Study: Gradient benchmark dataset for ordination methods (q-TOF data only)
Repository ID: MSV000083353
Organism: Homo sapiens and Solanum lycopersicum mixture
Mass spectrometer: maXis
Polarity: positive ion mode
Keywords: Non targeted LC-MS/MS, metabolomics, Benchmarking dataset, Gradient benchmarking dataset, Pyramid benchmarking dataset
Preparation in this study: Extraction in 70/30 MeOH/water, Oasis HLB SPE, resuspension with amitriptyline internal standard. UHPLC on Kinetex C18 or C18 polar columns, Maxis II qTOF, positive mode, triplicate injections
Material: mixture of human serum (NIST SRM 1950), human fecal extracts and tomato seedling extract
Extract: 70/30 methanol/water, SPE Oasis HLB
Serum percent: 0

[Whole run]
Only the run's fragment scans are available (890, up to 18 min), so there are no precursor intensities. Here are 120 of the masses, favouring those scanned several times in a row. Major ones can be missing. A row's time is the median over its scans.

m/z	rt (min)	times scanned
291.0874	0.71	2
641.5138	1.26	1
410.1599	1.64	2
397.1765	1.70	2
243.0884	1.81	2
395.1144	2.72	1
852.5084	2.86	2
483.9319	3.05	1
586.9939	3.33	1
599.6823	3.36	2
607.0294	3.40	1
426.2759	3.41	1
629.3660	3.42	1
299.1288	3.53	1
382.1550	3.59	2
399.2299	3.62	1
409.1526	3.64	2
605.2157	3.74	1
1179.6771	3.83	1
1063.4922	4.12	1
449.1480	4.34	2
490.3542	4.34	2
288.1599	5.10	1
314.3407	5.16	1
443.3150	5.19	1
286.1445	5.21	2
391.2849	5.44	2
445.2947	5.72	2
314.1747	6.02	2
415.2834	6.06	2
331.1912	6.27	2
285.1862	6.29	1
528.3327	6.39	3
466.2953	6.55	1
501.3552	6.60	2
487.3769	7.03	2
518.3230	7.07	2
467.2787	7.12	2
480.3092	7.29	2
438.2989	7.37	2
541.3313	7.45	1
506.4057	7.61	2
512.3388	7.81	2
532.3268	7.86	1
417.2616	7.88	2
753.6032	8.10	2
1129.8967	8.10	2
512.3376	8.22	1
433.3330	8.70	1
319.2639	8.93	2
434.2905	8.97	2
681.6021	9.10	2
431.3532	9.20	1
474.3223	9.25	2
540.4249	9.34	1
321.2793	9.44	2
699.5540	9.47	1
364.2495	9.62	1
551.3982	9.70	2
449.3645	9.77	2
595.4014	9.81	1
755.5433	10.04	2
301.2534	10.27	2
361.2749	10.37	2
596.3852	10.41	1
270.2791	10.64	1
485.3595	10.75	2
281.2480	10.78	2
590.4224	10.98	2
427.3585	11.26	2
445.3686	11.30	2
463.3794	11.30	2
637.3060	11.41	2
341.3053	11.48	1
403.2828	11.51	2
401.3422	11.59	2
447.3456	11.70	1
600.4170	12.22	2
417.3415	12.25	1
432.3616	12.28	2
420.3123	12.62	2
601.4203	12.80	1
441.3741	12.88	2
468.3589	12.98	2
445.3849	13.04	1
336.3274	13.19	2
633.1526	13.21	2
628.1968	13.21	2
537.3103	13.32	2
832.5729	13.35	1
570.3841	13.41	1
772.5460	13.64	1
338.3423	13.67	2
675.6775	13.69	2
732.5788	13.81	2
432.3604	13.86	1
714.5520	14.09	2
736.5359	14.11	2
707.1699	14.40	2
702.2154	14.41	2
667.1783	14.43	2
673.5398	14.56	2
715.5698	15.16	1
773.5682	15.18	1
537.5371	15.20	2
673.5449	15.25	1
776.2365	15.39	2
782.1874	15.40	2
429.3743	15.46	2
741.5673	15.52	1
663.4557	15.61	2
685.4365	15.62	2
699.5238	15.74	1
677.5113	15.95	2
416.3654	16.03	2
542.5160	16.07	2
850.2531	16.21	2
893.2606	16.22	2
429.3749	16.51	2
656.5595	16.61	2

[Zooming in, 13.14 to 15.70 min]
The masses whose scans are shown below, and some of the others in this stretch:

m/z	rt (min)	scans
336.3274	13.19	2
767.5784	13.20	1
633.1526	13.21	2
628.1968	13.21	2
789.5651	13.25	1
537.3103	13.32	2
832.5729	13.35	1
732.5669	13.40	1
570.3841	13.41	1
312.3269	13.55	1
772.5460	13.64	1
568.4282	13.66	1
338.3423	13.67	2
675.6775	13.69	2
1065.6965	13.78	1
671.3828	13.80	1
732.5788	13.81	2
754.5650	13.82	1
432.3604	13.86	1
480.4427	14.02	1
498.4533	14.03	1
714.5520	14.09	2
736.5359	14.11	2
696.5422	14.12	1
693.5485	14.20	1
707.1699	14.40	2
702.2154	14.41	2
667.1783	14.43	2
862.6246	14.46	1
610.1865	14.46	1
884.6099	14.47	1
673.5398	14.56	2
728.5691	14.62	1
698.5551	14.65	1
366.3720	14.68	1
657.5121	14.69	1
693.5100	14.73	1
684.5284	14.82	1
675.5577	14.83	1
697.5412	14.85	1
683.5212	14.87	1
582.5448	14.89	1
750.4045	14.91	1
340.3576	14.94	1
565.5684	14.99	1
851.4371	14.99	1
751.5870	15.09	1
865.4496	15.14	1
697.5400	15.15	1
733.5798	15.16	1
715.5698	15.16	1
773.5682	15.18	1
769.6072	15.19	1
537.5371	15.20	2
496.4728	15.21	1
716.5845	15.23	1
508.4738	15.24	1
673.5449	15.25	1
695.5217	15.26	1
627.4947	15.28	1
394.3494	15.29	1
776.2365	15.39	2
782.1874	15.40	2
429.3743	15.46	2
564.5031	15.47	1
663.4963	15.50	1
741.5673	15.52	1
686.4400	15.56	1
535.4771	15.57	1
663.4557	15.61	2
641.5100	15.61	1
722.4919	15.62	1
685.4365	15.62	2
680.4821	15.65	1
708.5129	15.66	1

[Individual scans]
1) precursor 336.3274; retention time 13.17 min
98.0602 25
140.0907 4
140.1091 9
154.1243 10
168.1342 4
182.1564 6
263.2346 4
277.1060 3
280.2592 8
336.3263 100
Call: A weak lead: FA 18:1 amide of pyrrolidine, C22H41NO, [M+H]+.

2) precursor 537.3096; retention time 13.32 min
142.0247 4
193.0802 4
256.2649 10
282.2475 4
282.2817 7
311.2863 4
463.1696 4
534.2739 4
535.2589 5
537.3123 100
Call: Ion formula probably C31H47NaO4P+. Another ion of the same compound would help confirm this.

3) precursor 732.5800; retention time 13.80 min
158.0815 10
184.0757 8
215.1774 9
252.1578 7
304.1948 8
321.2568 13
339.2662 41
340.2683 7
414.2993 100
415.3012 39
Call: C44H78NO7+; most likely C44H77NO7 as [M+H]+. No structure assigned. This scan alone may not settle the call.
Peaks: 414.2993 C26H40NO3+; 321.2568 C24H33+; 184.0757 C12H10NO+; 158.0815 C7H12NO3+
Ranked candidates for C44H77NO7 [M+H]+: CCCCCCC(O)CCCCCCCCCCC(=O)OC1CCC2(C)C(CCC3C2CC(O)C2(C)C(C(C)CCC(=O)NCC(=O)O)CCC32)C1 (in silico) (10%); CCCCCCCCCCCCCCCC(O)CC(=O)OC1CCC2(C)C(CCC3C2CC(O)C2(C)C(C(C)CCC(=O)NCC(=O)O)CCC32)C1 (in silico) (3%); something else (87%)

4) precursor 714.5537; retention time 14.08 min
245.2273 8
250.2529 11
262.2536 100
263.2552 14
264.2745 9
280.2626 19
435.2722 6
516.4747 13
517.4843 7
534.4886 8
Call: C40H76NO9+; most likely C40H75NO9 as [M+H]+. No structure assigned. Class: Sphingolipids.
Peaks: 534.4886 C34H64NO3+; 517.4843 C31H65O5+; 280.2626 C18H34NO+; 262.2536 C18H32N+; 250.2529 C17H32N+; 245.2273 C18H29+

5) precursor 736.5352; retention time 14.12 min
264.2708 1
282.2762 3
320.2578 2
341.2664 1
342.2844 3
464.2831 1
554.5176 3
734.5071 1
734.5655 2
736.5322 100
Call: Appears at about the same time as scan 4, and together they fit one molecule, C40H75NO9, as [M+H]+ there and [M+Na]+ here. That would make the ion C40H75NNaO9+.

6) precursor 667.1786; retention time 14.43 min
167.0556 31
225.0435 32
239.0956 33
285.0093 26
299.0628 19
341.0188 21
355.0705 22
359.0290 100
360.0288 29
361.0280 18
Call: Likely siloxane background ion.

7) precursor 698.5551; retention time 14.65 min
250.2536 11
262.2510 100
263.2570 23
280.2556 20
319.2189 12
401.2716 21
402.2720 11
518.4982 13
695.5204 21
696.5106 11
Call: Composition C40H76NO8+; not identified further. This scan alone may not settle the call.

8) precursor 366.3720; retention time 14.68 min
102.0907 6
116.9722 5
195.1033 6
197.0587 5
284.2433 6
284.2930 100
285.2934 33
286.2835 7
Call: Composition C24H48NO+; not identified further. This scan alone may not settle the call.

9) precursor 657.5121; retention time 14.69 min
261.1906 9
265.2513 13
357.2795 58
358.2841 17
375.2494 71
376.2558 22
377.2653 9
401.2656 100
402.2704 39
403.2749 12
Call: Unassigned.

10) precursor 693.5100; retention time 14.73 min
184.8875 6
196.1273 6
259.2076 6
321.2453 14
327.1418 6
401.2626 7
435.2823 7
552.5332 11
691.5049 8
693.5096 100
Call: Composition C42H70NaO6+; not identified further. Another ion of the same compound would help confirm this.

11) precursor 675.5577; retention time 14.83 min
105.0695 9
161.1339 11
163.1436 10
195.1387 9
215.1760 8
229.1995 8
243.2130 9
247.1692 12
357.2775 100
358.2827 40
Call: Ion formula probably C42H75O6+. This scan alone may not settle the call.
Peaks: 357.2775 C24H37O2+; 247.1692 C16H23O2+; 195.1387 C12H19O2+; 105.0695 C8H9+

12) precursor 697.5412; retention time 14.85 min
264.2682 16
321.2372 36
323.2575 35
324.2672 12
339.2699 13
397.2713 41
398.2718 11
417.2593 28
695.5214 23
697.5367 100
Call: Ion formula probably C42H74NaO6+. This scan alone may not settle the call.

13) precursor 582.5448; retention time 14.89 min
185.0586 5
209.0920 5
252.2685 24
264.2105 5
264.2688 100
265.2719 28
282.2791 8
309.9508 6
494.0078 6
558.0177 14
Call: Likely the lipid Cer 36:1;O3 (C36H71NO4, [M+H]+). This scan alone may not settle the call.
Peaks: 282.2791 C18H36NO+; 264.2688 C18H34N+; 252.2685 C17H34N+

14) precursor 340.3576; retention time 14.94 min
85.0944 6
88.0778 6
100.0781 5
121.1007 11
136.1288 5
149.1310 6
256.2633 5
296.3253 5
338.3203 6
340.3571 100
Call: Ion formula probably C22H46NO+.

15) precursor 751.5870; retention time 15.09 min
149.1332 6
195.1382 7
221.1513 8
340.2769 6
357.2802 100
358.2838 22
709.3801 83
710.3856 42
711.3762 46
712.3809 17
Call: Ion formula probably C48H79O6+. This scan alone may not settle the call. Much of the strong signal is not assigned to this ion.

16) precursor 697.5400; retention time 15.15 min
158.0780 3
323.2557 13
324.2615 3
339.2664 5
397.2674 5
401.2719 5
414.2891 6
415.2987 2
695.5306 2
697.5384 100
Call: Ion formula probably C42H74NaO6+. This scan alone may not settle the call.

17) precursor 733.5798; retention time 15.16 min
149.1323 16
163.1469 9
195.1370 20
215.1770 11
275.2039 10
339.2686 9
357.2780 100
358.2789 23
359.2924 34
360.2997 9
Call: C48H77O5+; most likely C48H76O5 as [M+H]+. No structure assigned. This scan alone may not settle the call.
Peaks: 357.2780 C24H37O2+; 339.2686 C24H35O+; 149.1323 C11H17+
Ranked candidates for C48H76O5 [M+H]+: CCC=CCC=CCC=CCC=CCC=CCCCCCCCC(=O)OC1CCC2(C)C(CCC3C2CC(O)C2(C)C(C(C)CCC(=O)O)CCC32)C1 (25%); something else (75%)

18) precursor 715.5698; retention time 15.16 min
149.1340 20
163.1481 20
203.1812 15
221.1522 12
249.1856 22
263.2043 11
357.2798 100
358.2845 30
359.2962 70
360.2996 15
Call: Appears at about the same time as scan 17, and the two masses fit one molecule, C48H76O5, as [M+H]+ there and [M+H-H2O]+ here. From this scan alone: By mass alone: 163.1481 C12H19+.

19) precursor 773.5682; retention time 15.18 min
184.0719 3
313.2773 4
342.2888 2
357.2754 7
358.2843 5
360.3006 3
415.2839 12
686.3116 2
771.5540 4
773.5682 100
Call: Ion formula probably C48H78NaO6+. Another ion of the same compound would help confirm this.

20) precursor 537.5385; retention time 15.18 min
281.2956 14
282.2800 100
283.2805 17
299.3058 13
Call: [M+H]+ of C34H68N2O2; a weak lead is N-[2-(hexadecanoylamino)ethyl]hexadecanamide, CCCCCCCCCCCCCCCC(=O)NCCNC(=O)CCCCCCCCCCCCCCC or something close to it. Class: Fatty Acyls.
Peaks: 299.3058 C18H39N2O+; 282.2800 C18H36NO+; 281.2956 C18H37N2+
Ranked candidates for C34H68N2O2 [M+H]+: N-[2-(hexadecanoylamino)ethyl]hexadecanamide, CCCCCCCCCCCCCCCC(=O)NCCNC(=O)CCCCCCCCCCCCCCC (49%); something else (51%)

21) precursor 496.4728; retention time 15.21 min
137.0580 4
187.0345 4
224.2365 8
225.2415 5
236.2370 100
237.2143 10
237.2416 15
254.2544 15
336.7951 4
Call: A weak lead: Cer 31:1;O2, C31H61NO3, [M+H]+. This scan alone may not settle the call.
Peaks: 236.2370 C16H30N+; 224.2365 C15H30N+

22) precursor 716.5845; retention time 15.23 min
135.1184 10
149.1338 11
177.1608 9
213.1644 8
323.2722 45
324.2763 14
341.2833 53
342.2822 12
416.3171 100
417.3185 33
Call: C44H78NO6+; most likely C44H77NO6 as [M+H]+. No structure assigned. Class: Steroids and steroid derivatives.
Peaks: 416.3171 C26H42NO3+; 341.2833 C24H37O+; 323.2722 C24H35+; 213.1644 C16H21+
Ranked candidates for C44H77NO6 [M+H]+: CCCCCCC(O)CCCCCCCCCCC(=O)OC1CCC2(C)C(CCC3C2CCC2(C)C(C(C)CCC(=O)NCC(=O)O)CCC32)C1 (in silico) (17%); something else (83%)

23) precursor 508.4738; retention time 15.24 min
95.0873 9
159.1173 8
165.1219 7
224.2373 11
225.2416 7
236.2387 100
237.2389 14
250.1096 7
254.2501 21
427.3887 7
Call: Ion formula probably C32H62NO3+. Another ion of the same compound would help confirm this.
Peaks: 236.2387 C16H30N+; 224.2373 C15H30N+; 159.1173 C12H15+

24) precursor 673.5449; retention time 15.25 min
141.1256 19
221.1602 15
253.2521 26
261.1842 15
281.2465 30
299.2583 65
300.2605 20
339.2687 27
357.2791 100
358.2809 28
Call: Ion formula probably C42H73O6+. This scan alone may not settle the call.
Peaks: 357.2791 C24H37O2+; 339.2687 C24H35O+; 299.2583 C18H35O3+; 281.2465 C18H33O2+; 261.1842 C17H25O2+; 253.2521 C17H33O+

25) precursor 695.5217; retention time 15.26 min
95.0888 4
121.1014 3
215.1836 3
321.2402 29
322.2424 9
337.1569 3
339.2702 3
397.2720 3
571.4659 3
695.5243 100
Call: Ion formula probably C42H72NaO6+. Another ion of the same compound would help confirm this.
Peaks: 695.5243 C42H72NaO6+ (precursor); 397.2720 C24H38NaO3+; 339.2702 C24H35O+; 321.2402 C18H34NaO3+; 121.1014 C9H13+

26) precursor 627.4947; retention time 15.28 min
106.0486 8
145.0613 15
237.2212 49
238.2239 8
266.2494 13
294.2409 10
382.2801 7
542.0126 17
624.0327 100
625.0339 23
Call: Ion formula probably C35H67N2O7+. Much of the strong signal is not assigned to this ion.

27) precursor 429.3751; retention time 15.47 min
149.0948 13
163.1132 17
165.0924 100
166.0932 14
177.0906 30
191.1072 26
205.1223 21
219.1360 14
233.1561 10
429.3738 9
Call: Composition C29H49O2+; not identified further. This scan alone may not settle the call.

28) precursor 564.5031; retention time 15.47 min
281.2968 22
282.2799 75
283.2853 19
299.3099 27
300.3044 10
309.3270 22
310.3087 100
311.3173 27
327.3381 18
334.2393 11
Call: Ion formula probably C35H66NO4+. This scan alone may not settle the call.

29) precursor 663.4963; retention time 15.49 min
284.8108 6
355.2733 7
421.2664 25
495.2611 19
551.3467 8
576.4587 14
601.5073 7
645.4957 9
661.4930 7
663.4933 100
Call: Ion formula probably C36H68N2NaO7+. This scan alone may not settle the call.

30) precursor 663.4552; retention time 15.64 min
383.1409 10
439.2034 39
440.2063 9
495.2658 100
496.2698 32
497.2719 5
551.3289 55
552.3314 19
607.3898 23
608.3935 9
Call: Level 2: Tris(2,4-di-tert-butylphenyl)phosphate | C42H63O4P | [M+H]+ | CC(C)(C)c1ccc(OP(=O)(Oc2ccc(C(C)(C)C)cc2C(C)(C)C)Oc2ccc(C(C)(C)C)cc2C(C)(C)C)c(C(C)(C)C)c1. (Organic acids and derivatives / Organic phosphoric acids and derivatives).
Peaks: 607.3898 C38H56O4P+; 551.3289 C34H48O4P+; 495.2658 C30H40O4P+; 439.2034 C26H32O4P+; 383.1409 C22H24O4P+

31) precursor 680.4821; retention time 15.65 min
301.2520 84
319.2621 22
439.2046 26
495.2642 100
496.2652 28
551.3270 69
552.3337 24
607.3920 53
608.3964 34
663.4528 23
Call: Elutes with scan 30, and the two masses fit one molecule, C42H63O4P, as [M+H]+ there and [M+NH4]+ here. The ion is then C42H67NO4P+.
Peaks: 663.4528 C42H64O4P+; 608.3964 C38H57O4P+•; 607.3920 C38H56O4P+; 551.3270 C34H48O4P+; 495.2642 C30H40O4P+; 439.2046 C26H32O4P+; 301.2520 C21H33O+

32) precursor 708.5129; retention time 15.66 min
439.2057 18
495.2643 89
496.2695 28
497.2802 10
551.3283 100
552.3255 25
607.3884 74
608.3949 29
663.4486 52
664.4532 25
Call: Ranked ion formulas (unconfirmed): C37H76NO7P2+, score 0.09.

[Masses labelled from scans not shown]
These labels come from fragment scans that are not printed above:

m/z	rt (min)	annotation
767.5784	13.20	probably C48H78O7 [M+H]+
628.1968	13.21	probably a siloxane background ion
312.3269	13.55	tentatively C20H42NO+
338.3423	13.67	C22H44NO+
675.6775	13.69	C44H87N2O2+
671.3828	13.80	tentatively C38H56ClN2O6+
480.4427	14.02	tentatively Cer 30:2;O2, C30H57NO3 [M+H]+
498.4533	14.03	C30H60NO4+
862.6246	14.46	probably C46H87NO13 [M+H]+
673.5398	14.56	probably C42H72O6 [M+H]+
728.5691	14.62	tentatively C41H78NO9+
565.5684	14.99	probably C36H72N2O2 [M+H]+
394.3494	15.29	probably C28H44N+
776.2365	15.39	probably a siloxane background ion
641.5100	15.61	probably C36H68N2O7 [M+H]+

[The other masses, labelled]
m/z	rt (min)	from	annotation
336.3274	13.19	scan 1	tentatively FA 18:1 amide of pyrrolidine, C22H41NO [M+H]+, usually a lab contaminant
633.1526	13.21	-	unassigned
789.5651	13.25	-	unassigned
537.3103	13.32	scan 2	tentatively C31H47NaO4P+
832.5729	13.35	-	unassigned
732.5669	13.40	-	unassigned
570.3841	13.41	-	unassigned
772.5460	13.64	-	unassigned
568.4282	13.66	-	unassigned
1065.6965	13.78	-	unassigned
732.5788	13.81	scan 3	probably C44H77NO7 [M+H]+
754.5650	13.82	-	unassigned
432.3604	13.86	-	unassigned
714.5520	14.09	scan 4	probably C40H75NO9 [M+H]+
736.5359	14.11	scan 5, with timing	probably [M+Na]+ of the molecule that gives 714.5520 (C40H75NO9)
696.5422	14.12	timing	probably [M+H-H2O]+ of the molecule that gives 714.5520 (C40H75NO9)
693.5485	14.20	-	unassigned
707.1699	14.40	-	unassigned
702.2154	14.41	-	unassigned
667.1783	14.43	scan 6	probably a siloxane background ion
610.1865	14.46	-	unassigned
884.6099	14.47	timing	probably [M+Na]+ of the molecule that gives 862.6246 (C46H87NO13)
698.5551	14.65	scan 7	probably C40H76NO8+
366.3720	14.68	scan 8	probably C24H48NO+
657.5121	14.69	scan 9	unassigned
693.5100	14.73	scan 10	probably C42H70NaO6+
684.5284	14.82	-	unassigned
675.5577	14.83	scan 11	tentatively C42H75O6+
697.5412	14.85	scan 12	tentatively C42H74NaO6+
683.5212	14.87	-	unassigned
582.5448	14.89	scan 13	likely Cer 36:1;O3, C36H71NO4 [M+H]+
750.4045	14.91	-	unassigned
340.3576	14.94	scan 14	tentatively C22H46NO+
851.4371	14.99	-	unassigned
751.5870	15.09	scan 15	tentatively C48H79O6+ (the spectrum may be mixed)
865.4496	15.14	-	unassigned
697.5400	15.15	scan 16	tentatively C42H74NaO6+
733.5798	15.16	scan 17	probably C48H76O5 [M+H]+
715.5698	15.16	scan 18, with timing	probably [M+H-H2O]+ of the molecule that gives 733.5798 (C48H76O5)
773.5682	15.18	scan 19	tentatively C48H78NaO6+
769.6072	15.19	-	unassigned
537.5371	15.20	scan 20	tentatively N-[2-(hexadecanoylamino)ethyl]hexadecanamide or an isomer, C34H68N2O2 [M+H]+, usually a lab contaminant
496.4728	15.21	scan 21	tentatively Cer 31:1;O2, C31H61NO3 [M+H]+
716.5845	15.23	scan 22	probably C44H77NO6 [M+H]+
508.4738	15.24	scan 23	tentatively C32H62NO3+
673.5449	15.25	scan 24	tentatively C42H73O6+
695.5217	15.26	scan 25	tentatively C42H72NaO6+
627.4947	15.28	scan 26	tentatively C35H67N2O7+ (the spectrum may be mixed)
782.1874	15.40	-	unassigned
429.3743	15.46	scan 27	probably C29H49O2+
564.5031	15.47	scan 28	tentatively C35H66NO4+
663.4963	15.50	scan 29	tentatively C36H68N2NaO7+
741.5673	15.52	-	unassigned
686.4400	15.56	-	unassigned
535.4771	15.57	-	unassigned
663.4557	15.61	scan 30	putatively Tris(2,4-di-tert-butylphenyl)phosphate, C42H63O4P [M+H]+, usually a lab contaminant
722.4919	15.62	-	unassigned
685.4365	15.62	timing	probably [M+Na]+ of the molecule that gives 663.4557 (putatively Tris(2,4-di-tert-butylphenyl)phosphate), usually a lab contaminant
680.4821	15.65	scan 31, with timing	probably [M+NH4]+ of the molecule that gives 663.4557 (putatively Tris(2,4-di-tert-butylphenyl)phosphate), usually a lab contaminant
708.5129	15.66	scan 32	unassigned

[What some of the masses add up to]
- At 14.09 min, 3 masses probably come from one molecule, C40H75NO9: 714.5520 [M+H]+, 736.5359 [M+Na]+ and 696.5422 [M+H-H2O]+.
- At 14.46 min, 2 masses probably come from one molecule, C46H87NO13: 862.6246 [M+H]+ and 884.6099 [M+Na]+.
- At 15.16 min, 2 masses probably come from one molecule, C48H76O5: 733.5798 [M+H]+ and 715.5698 [M+H-H2O]+.
- At 15.61 min, 3 masses probably come from one molecule, putatively Tris(2,4-di-tert-butylphenyl)phosphate (C42H63O4P), usually a lab contaminant: 663.4557 [M+H]+, 685.4365 [M+Na]+ and 680.4821 [M+NH4]+.